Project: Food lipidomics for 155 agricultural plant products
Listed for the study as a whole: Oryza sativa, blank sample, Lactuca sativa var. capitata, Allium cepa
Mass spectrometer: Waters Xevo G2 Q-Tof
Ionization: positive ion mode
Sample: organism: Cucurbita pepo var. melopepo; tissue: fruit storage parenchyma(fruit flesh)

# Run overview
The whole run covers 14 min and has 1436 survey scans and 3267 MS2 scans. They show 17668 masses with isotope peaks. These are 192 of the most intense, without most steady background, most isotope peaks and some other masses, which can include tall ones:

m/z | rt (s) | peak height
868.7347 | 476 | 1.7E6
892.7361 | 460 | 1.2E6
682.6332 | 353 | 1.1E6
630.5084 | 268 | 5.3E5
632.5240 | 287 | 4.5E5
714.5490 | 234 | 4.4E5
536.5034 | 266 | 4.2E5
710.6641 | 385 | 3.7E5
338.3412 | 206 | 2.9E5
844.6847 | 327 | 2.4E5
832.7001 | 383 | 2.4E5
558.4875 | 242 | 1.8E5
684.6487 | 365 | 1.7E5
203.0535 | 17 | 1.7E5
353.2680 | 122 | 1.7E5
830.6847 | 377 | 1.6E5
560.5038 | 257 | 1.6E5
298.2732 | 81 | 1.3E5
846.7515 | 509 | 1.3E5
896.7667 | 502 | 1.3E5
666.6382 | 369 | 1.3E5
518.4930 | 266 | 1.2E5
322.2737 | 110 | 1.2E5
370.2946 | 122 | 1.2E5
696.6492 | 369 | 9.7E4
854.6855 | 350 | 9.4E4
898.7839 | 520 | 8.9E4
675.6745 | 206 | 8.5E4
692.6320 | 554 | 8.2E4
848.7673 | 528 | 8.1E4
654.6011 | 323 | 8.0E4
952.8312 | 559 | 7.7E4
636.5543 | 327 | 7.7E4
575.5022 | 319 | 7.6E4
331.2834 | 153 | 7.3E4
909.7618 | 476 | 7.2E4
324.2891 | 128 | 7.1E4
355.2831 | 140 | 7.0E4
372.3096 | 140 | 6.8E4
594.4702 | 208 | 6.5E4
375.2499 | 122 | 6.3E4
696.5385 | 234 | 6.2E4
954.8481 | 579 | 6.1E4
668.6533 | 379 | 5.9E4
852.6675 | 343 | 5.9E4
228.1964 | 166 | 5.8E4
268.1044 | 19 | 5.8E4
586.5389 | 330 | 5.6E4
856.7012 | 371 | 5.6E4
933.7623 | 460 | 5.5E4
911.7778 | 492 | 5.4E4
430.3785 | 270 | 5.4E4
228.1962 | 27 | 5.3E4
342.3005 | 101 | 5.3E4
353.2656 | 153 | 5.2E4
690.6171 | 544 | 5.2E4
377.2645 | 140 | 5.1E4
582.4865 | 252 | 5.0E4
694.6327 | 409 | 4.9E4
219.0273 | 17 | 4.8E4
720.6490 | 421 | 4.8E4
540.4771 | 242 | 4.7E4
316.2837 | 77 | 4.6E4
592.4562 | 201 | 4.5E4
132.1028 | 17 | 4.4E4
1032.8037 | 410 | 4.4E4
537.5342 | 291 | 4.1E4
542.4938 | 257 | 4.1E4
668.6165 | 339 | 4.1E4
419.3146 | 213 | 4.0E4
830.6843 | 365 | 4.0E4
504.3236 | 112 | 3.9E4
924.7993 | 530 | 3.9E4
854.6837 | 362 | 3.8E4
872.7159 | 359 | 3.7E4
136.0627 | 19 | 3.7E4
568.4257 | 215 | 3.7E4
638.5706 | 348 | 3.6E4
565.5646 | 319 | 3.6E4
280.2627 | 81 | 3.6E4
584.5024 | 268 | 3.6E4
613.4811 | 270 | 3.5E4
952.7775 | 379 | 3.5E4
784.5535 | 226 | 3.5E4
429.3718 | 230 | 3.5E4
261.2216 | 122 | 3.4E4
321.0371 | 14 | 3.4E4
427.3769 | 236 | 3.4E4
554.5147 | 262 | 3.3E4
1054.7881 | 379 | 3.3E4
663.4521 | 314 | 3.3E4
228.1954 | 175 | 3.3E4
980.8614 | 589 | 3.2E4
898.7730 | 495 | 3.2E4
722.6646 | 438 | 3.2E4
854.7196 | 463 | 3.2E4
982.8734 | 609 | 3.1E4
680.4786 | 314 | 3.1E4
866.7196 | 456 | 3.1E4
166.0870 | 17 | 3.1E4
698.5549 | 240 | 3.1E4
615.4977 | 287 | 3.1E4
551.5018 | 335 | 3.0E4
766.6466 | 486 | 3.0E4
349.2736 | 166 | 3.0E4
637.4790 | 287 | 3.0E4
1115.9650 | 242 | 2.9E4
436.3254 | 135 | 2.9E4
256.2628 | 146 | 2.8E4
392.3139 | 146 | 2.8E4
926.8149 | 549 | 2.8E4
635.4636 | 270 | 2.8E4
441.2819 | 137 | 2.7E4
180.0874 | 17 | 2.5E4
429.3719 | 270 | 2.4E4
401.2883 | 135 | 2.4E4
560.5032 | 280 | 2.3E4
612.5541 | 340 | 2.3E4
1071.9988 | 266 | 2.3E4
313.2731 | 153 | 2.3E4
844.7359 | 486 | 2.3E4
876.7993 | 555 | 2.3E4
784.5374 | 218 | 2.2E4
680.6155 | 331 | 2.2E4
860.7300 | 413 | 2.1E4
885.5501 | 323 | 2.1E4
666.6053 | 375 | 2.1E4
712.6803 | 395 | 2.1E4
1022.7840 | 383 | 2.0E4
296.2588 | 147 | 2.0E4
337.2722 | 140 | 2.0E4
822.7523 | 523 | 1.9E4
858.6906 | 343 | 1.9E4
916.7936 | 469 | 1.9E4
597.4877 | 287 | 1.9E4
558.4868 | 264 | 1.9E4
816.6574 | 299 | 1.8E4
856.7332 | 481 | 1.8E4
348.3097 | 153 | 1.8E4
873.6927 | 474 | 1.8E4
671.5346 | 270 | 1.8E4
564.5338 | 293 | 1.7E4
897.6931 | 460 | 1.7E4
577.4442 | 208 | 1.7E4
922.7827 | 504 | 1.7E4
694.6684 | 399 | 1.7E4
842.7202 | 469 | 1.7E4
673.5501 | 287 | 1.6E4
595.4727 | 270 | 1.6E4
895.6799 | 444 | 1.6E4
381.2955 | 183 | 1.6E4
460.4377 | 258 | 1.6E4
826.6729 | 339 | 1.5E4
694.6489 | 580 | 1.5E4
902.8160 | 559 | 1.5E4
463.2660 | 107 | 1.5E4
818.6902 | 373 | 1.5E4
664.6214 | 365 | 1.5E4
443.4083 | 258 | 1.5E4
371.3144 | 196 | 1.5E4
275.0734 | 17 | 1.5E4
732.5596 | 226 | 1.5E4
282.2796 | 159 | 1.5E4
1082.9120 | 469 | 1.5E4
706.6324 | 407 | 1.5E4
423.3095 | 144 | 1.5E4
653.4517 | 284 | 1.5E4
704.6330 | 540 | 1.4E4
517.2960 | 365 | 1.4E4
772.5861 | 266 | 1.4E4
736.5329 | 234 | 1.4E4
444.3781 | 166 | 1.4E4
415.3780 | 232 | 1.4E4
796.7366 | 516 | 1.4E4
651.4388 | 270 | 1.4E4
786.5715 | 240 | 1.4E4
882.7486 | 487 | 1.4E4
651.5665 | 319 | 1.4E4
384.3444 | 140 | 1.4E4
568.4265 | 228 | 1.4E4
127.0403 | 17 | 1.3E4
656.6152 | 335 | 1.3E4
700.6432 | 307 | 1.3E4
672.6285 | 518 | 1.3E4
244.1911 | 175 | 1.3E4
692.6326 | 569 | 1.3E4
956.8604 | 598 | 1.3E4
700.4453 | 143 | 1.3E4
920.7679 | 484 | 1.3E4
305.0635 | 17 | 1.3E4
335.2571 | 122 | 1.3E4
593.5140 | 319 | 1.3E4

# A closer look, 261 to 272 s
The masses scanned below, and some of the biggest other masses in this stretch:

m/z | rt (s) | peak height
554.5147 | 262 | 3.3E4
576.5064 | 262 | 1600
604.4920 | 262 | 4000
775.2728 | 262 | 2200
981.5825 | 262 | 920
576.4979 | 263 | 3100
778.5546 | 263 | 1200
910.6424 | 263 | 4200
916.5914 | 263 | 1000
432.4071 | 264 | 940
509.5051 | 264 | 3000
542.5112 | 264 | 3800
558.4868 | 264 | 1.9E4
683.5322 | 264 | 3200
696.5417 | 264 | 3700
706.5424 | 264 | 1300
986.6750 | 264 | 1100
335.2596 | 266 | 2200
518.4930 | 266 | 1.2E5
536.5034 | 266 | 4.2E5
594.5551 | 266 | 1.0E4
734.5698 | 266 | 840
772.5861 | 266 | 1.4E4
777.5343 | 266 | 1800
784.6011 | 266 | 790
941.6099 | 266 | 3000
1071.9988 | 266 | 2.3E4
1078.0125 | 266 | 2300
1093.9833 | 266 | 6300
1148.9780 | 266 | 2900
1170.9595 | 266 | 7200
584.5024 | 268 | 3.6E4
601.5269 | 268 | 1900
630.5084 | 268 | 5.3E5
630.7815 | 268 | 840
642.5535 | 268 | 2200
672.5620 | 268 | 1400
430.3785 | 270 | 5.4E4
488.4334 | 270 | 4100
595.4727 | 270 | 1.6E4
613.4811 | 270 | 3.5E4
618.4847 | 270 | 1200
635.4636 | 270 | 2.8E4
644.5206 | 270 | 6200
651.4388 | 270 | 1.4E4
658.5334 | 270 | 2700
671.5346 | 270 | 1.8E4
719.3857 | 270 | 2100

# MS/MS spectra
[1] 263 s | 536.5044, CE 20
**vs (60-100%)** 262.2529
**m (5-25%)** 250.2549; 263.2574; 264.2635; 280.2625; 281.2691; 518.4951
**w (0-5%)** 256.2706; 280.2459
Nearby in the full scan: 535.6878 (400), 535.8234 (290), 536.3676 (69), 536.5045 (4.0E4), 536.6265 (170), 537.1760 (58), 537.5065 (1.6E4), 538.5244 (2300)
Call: Tentatively the lipid Cer 34:2;O2 (C34H65NO3, [M+H]+).
Peak assignments:
m/z 518.4951 C34H64NO2+
m/z 280.2625 C18H34NO+
m/z 262.2529 C18H32N+
m/z 250.2549 C17H32N+

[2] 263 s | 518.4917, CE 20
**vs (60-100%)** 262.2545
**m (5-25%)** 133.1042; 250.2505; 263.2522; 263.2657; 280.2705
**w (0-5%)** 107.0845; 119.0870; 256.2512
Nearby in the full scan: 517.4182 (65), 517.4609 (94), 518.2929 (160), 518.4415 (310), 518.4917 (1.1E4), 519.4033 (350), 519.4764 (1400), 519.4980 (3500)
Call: Appears at about the same time as scan 1, and the two masses fit one molecule, C34H65NO3, as [M+H]+ there and [M+H-H2O]+ here. That would make the ion C34H64NO2+.
Peak assignments:
m/z 262.2545 C18H32N+
m/z 250.2505 C17H32N+
m/z 119.0870 C9H11+
m/z 107.0845 C8H11+

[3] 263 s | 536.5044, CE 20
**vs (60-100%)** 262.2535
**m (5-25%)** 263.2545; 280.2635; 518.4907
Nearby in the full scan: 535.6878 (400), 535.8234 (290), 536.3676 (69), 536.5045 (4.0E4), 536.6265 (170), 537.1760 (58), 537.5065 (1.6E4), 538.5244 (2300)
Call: Tentatively the lipid Cer 34:2;O2 (C34H65NO3, [M+H]+).
Peak assignments:
m/z 518.4907 C34H64NO2+
m/z 280.2635 C18H34NO+
m/z 262.2535 C18H32N+

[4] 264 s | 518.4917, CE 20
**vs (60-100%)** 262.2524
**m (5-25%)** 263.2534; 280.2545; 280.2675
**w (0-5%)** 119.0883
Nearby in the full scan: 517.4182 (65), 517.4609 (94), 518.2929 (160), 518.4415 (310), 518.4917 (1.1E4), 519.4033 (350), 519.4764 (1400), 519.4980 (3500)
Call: Elutes with scan 1, and together they fit one molecule, C34H65NO3, as [M+H]+ there and [M+H-H2O]+ here. The ion is then C34H64NO2+.
Peak assignments:
m/z 262.2524 C18H32N+

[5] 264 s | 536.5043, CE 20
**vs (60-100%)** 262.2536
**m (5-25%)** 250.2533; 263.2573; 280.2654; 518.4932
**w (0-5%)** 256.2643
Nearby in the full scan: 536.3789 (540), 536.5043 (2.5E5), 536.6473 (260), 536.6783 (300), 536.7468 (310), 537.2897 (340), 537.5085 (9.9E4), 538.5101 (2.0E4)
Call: Tentatively the lipid Cer 34:2;O2 (C34H65NO3, [M+H]+).
Peak assignments:
m/z 518.4932 C34H64NO2+
m/z 280.2654 C18H34NO+
m/z 262.2536 C18H32N+
m/z 256.2643 C16H34NO+
m/z 250.2533 C17H32N+

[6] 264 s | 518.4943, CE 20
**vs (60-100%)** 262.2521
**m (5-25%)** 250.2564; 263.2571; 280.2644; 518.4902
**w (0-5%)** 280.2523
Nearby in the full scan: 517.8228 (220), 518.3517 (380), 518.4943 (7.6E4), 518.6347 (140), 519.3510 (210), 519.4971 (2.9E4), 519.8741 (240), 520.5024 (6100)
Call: Appears at about the same time as scan 1, and together they fit one molecule, C34H65NO3, as [M+H]+ there and [M+H-H2O]+ here. The ion is then C34H64NO2+.
Peak assignments:
m/z 518.4902 C34H64NO2+ (precursor)
m/z 280.2644 C18H34NO+
m/z 262.2521 C18H32N+

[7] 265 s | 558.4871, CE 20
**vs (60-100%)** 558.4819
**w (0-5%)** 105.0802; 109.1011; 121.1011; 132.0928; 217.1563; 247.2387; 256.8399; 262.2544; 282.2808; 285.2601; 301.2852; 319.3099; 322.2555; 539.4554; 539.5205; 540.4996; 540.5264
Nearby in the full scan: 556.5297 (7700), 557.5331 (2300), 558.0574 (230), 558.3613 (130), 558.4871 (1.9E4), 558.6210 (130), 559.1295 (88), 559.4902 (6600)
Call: Comes out with scan 1, and together they fit one molecule, C34H65NO3, as [M+H]+ there and [M+Na]+ here. That would make the ion C34H65NNaO3+.

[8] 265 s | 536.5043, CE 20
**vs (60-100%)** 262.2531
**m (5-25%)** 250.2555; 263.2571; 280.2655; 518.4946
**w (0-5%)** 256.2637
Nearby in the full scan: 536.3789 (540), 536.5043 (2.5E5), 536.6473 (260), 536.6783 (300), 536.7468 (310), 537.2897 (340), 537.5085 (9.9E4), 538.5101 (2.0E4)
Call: The ion is C34H66NO3+. Class: Sphingolipids.
Peak assignments:
m/z 518.4946 C34H64NO2+
m/z 280.2655 C18H34NO+
m/z 262.2531 C18H32N+
m/z 256.2637 C16H34NO+
m/z 250.2555 C17H32N+

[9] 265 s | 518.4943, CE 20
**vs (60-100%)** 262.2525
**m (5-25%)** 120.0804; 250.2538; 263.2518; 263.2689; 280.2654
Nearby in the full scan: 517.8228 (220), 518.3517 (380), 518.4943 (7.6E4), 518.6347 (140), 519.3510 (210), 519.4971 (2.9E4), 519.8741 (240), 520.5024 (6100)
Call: Elutes with scan 1, and together they fit one molecule, C34H65NO3, as [M+H]+ there and [M+H-H2O]+ here. That would make the ion C34H64NO2+.
Peak assignments:
m/z 280.2654 C18H34NO+
m/z 262.2525 C18H32N+
m/z 250.2538 C17H32N+
m/z 120.0804 C8H10N+

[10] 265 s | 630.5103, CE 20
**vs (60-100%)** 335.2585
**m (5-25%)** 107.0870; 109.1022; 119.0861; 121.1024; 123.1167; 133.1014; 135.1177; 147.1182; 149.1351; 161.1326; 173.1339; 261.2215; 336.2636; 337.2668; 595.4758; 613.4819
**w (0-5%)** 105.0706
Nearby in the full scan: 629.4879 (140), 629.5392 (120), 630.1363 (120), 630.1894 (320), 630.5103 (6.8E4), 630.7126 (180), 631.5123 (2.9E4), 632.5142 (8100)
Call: Fragments are those of a diacylglycerol. Mass fits DG 18:3_18:3, C39H64O5, as [M+NH4]+. Chain lengths come from the fragments; sn-positions and double-bond positions are open.
Peak assignments:
m/z 613.4819 C39H65O5+
m/z 595.4758 C39H63O4+
m/z 335.2585 C21H35O3+
m/z 261.2215 C18H29O+
m/z 173.1339 C13H17+
m/z 161.1326 C12H17+
m/z 147.1182 C11H15+
m/z 135.1177 C10H15+
m/z 133.1014 C10H13+
m/z 123.1167 C9H15+
m/z 121.1024 C9H13+
m/z 119.0861 C9H11+
m/z 109.1022 C8H13+
m/z 107.0870 C8H11+
m/z 105.0706 C8H9+

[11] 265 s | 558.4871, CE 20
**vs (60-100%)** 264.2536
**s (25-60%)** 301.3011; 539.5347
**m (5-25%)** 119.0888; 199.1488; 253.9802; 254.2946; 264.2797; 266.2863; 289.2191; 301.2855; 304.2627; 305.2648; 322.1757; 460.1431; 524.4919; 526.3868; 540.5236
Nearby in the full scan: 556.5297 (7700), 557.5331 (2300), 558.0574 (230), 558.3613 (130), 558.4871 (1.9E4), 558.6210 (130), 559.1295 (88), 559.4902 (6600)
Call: Elutes with scan 1, and the two masses fit one molecule, C34H65NO3, as [M+H]+ there and [M+Na]+ here. The ion is then C34H65NNaO3+.

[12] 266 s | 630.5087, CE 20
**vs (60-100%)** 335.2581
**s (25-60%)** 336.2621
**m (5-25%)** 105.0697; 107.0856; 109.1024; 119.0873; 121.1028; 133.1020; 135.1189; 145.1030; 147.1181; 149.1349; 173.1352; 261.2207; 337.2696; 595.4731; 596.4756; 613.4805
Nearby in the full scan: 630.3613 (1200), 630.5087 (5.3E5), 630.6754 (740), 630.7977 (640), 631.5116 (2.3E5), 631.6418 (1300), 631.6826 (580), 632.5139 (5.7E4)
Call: diacylglycerol; DG 18:3_18:3; C39H64O5; [M+NH4]+. Chain lengths come from the fragments; sn-positions and double-bond positions are open.
Peak assignments:
m/z 613.4805 C39H65O5+
m/z 595.4731 C39H63O4+
m/z 335.2581 C21H35O3+
m/z 261.2207 C18H29O+
m/z 147.1181 C11H15+
m/z 133.1020 C10H13+
m/z 121.1028 C9H13+
m/z 109.1024 C8H13+
m/z 107.0856 C8H11+
m/z 105.0697 C8H9+

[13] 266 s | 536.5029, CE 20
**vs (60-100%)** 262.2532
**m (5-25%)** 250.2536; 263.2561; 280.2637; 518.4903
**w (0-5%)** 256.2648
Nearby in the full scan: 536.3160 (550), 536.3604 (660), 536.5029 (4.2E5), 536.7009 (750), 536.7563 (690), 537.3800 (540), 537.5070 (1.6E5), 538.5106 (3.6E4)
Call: The ion is C34H66NO3+. Class: Sphingolipids.
Peak assignments:
m/z 518.4903 C34H64NO2+
m/z 280.2637 C18H34NO+
m/z 262.2532 C18H32N+
m/z 256.2648 C16H34NO+
m/z 250.2536 C17H32N+

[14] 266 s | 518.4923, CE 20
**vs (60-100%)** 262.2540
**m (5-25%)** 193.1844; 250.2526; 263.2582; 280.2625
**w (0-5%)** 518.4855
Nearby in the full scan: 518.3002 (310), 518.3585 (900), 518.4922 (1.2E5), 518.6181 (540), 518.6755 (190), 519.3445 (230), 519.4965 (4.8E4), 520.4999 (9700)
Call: Elutes with scan 1, and together they fit one molecule, C34H65NO3, as [M+H]+ there and [M+H-H2O]+ here. That would make the ion C34H64NO2+.
Peak assignments:
m/z 280.2625 C18H34NO+
m/z 262.2540 C18H32N+
m/z 250.2526 C17H32N+

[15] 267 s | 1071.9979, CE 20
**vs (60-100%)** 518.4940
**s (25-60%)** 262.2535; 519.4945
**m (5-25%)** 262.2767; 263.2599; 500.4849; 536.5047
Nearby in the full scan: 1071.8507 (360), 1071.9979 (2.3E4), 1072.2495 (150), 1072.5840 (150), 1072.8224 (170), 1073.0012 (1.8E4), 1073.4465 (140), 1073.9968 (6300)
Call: Comes out with scan 1, and together they fit one molecule, C34H65NO3, as [M+H]+ there and [2M+H]+ here. That would make the ion C68H131N2O6+.
Peak assignments:
m/z 518.4940 C34H64NO2+
m/z 500.4849 C34H62NO+
m/z 262.2535 C18H32N+

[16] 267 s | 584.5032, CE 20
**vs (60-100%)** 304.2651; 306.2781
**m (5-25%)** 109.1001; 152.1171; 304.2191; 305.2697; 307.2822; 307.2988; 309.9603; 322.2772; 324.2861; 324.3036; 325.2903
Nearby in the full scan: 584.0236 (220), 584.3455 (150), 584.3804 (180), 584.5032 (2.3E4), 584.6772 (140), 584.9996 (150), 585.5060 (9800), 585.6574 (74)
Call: Likely formula C38H65NO3 ([M+H]+, ion C38H66NO3+). Class: Fatty Acyls.
Peak assignments:
m/z 322.2772 C20H36NO2+
m/z 307.2988 C21H39O+
m/z 306.2781 C20H36NO+
m/z 304.2651 C20H34NO+
m/z 109.1001 C8H13+
Chance of each structure for C38H65NO3 [M+H]+:
0.11 CCC=CCC=CCC=CCCCCCCCC(=O)NCCOC(=O)CCCCCCCC=CCC=CCCCCC (in silico)
0.89 other

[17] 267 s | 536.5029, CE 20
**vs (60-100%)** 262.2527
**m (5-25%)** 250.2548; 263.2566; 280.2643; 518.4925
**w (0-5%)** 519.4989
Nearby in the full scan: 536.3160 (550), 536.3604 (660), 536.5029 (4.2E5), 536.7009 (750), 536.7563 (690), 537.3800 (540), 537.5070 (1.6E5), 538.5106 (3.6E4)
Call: The ion is C34H66NO3+. Class: Sphingolipids.
Peak assignments:
m/z 518.4925 C34H64NO2+
m/z 280.2643 C18H34NO+
m/z 262.2527 C18H32N+
m/z 250.2548 C17H32N+

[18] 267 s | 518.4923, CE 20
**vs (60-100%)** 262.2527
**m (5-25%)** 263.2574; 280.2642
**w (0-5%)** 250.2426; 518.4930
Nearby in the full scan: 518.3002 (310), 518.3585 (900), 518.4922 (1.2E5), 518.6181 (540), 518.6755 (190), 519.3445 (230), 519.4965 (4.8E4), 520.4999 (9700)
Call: Appears at about the same time as scan 1, and the two masses fit one molecule, C34H65NO3, as [M+H]+ there and [M+H-H2O]+ here. So this ion is probably C34H64NO2+.
Peak assignments:
m/z 518.4930 C34H64NO2+ (precursor)
m/z 280.2642 C18H34NO+
m/z 262.2527 C18H32N+

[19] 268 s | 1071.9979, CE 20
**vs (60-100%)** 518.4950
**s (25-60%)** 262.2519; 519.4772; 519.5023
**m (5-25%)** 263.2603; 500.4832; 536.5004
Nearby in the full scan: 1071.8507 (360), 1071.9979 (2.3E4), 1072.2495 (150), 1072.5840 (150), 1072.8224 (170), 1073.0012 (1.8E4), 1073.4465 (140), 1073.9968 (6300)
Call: Elutes with scan 1, and together they fit one molecule, C34H65NO3, as [M+H]+ there and [2M+H]+ here. That would make the ion C68H131N2O6+.
Peak assignments:
m/z 518.4950 C34H64NO2+
m/z 500.4832 C34H62NO+
m/z 262.2519 C18H32N+

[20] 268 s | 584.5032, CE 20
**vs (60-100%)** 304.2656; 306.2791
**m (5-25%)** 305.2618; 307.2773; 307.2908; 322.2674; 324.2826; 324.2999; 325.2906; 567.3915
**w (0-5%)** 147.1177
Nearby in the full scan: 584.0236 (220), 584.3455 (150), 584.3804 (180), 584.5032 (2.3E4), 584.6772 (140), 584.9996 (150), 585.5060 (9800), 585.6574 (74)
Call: Likely formula C38H65NO3 ([M+H]+, ion C38H66NO3+). Class: Fatty Acyls.
Peak assignments:
m/z 325.2906 C24H37+
m/z 306.2791 C20H36NO+
m/z 304.2656 C20H34NO+
m/z 147.1177 C11H15+
Chance of each structure for C38H65NO3 [M+H]+:
0.11 CCC=CCC=CCC=CCCCCCCCC(=O)NCCOC(=O)CCCCCCCC=CCC=CCCCCC (in silico)
0.89 other

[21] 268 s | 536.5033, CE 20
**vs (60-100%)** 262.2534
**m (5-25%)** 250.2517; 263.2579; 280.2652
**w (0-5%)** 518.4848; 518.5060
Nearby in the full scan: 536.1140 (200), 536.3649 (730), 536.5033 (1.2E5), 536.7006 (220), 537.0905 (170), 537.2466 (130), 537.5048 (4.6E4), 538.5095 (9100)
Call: Tentatively the lipid Cer 34:2;O2 (C34H65NO3, [M+H]+).
Peak assignments:
m/z 280.2652 C18H34NO+
m/z 262.2534 C18H32N+
m/z 250.2517 C17H32N+

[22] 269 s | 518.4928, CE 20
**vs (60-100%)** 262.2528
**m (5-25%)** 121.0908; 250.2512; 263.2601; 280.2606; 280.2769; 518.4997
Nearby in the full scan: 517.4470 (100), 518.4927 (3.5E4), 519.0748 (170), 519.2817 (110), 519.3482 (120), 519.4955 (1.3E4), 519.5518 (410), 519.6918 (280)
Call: Elutes with scan 1, and together they fit one molecule, C34H65NO3, as [M+H]+ there and [M+H-H2O]+ here. That would make the ion C34H64NO2+.
Peak assignments:
m/z 262.2528 C18H32N+
m/z 250.2512 C17H32N+

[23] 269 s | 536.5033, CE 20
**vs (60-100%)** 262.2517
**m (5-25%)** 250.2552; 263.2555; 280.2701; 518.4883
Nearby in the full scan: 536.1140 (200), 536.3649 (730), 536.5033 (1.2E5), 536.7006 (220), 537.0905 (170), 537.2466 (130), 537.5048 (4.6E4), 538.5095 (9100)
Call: Tentatively the lipid Cer 34:2;O2 (C34H65NO3, [M+H]+).
Peak assignments:
m/z 518.4883 C34H64NO2+
m/z 262.2517 C18H32N+
m/z 250.2552 C17H32N+

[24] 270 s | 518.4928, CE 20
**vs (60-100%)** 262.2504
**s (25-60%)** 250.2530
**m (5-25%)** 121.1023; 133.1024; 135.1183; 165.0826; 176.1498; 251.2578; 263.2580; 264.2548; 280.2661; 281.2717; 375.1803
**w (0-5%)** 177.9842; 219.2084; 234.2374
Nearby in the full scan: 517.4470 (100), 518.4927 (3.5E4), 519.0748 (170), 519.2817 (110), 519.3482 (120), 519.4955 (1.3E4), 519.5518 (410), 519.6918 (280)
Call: Appears at about the same time as scan 1, and the two masses fit one molecule, C34H65NO3, as [M+H]+ there and [M+H-H2O]+ here. That would make the ion C34H64NO2+.
Peak assignments:
m/z 280.2661 C18H34NO+
m/z 262.2504 C18H32N+
m/z 250.2530 C17H32N+
m/z 135.1183 C10H15+
m/z 133.1024 C10H13+
m/z 121.1023 C9H13+

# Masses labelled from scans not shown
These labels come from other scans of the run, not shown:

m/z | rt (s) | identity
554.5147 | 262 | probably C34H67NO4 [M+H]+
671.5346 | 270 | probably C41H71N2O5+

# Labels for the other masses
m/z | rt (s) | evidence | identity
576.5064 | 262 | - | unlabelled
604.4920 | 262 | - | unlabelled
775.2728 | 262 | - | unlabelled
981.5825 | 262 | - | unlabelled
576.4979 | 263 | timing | probably [M+Na]+ of the molecule that gives 554.5147 (C34H67NO4)
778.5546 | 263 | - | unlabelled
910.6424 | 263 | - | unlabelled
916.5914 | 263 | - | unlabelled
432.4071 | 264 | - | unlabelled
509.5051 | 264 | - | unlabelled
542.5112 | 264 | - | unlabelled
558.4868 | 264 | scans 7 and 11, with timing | probably [M+Na]+ of the molecule that gives 536.5034 (tentatively Cer 34:2;O2)
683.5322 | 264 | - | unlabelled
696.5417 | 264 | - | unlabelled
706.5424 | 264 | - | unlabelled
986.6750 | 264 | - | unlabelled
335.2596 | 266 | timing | probably an in-source fragment of the molecule that gives 630.5084 (DG 18:3_18:3)
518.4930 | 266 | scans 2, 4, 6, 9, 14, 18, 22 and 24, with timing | probably [M+H-H2O]+ of the molecule that gives 536.5034 (tentatively Cer 34:2;O2)
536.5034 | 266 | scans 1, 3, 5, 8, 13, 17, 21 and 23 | tentatively Cer 34:2;O2, C34H65NO3 [M+H]+
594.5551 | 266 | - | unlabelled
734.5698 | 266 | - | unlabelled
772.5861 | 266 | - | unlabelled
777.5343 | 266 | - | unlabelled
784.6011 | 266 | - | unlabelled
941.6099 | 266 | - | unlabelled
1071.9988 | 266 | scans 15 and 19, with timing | probably [2M+H]+ of the molecule that gives 536.5034 (tentatively Cer 34:2;O2)
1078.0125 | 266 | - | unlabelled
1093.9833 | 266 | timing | probably [2M+Na]+ of the molecule that gives 536.5034 (tentatively Cer 34:2;O2)
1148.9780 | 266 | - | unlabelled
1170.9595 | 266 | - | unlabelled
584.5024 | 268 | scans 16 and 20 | probably C38H65NO3 [M+H]+
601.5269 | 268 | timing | probably [M+NH4]+ of the molecule that gives 584.5024 (C38H65NO3)
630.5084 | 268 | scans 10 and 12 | DG 18:3_18:3, C39H64O5 [M+NH4]+
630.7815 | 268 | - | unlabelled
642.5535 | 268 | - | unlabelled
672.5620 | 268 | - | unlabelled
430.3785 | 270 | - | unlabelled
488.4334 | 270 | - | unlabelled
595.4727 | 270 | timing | probably [M+H-H2O]+ of the molecule that gives 630.5084 (DG 18:3_18:3)
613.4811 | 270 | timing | probably [M+H]+ of the molecule that gives 630.5084 (DG 18:3_18:3)
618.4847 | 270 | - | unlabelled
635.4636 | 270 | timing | probably [M+Na]+ of the molecule that gives 630.5084 (DG 18:3_18:3)
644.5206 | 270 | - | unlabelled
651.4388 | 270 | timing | probably [M+K]+ of the molecule that gives 630.5084 (DG 18:3_18:3)
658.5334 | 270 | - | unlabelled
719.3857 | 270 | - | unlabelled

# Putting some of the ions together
- At 262 s, 2 masses probably come from one molecule, C34H67NO4: 554.5147 [M+H]+ and 576.4979 [M+Na]+.
- At 266 s, 5 masses probably come from one molecule, tentatively Cer 34:2;O2 (C34H65NO3): 536.5034 [M+H]+, 558.4868 [M+Na]+, 518.4930 [M+H-H2O]+, 1071.9988 [2M+H]+ and 1093.9833 [2M+Na]+.
- At 268 s, 6 masses probably come from one molecule, DG 18:3_18:3 (C39H64O5): 630.5084 [M+NH4]+, 613.4811 [M+H]+, 635.4636 [M+Na]+, 651.4388 [M+K]+, 595.4727 [M+H-H2O]+ and 335.2596 fragment.
- At 268 s, 2 masses probably come from one molecule, C38H65NO3: 584.5024 [M+H]+ and 601.5269 [M+NH4]+.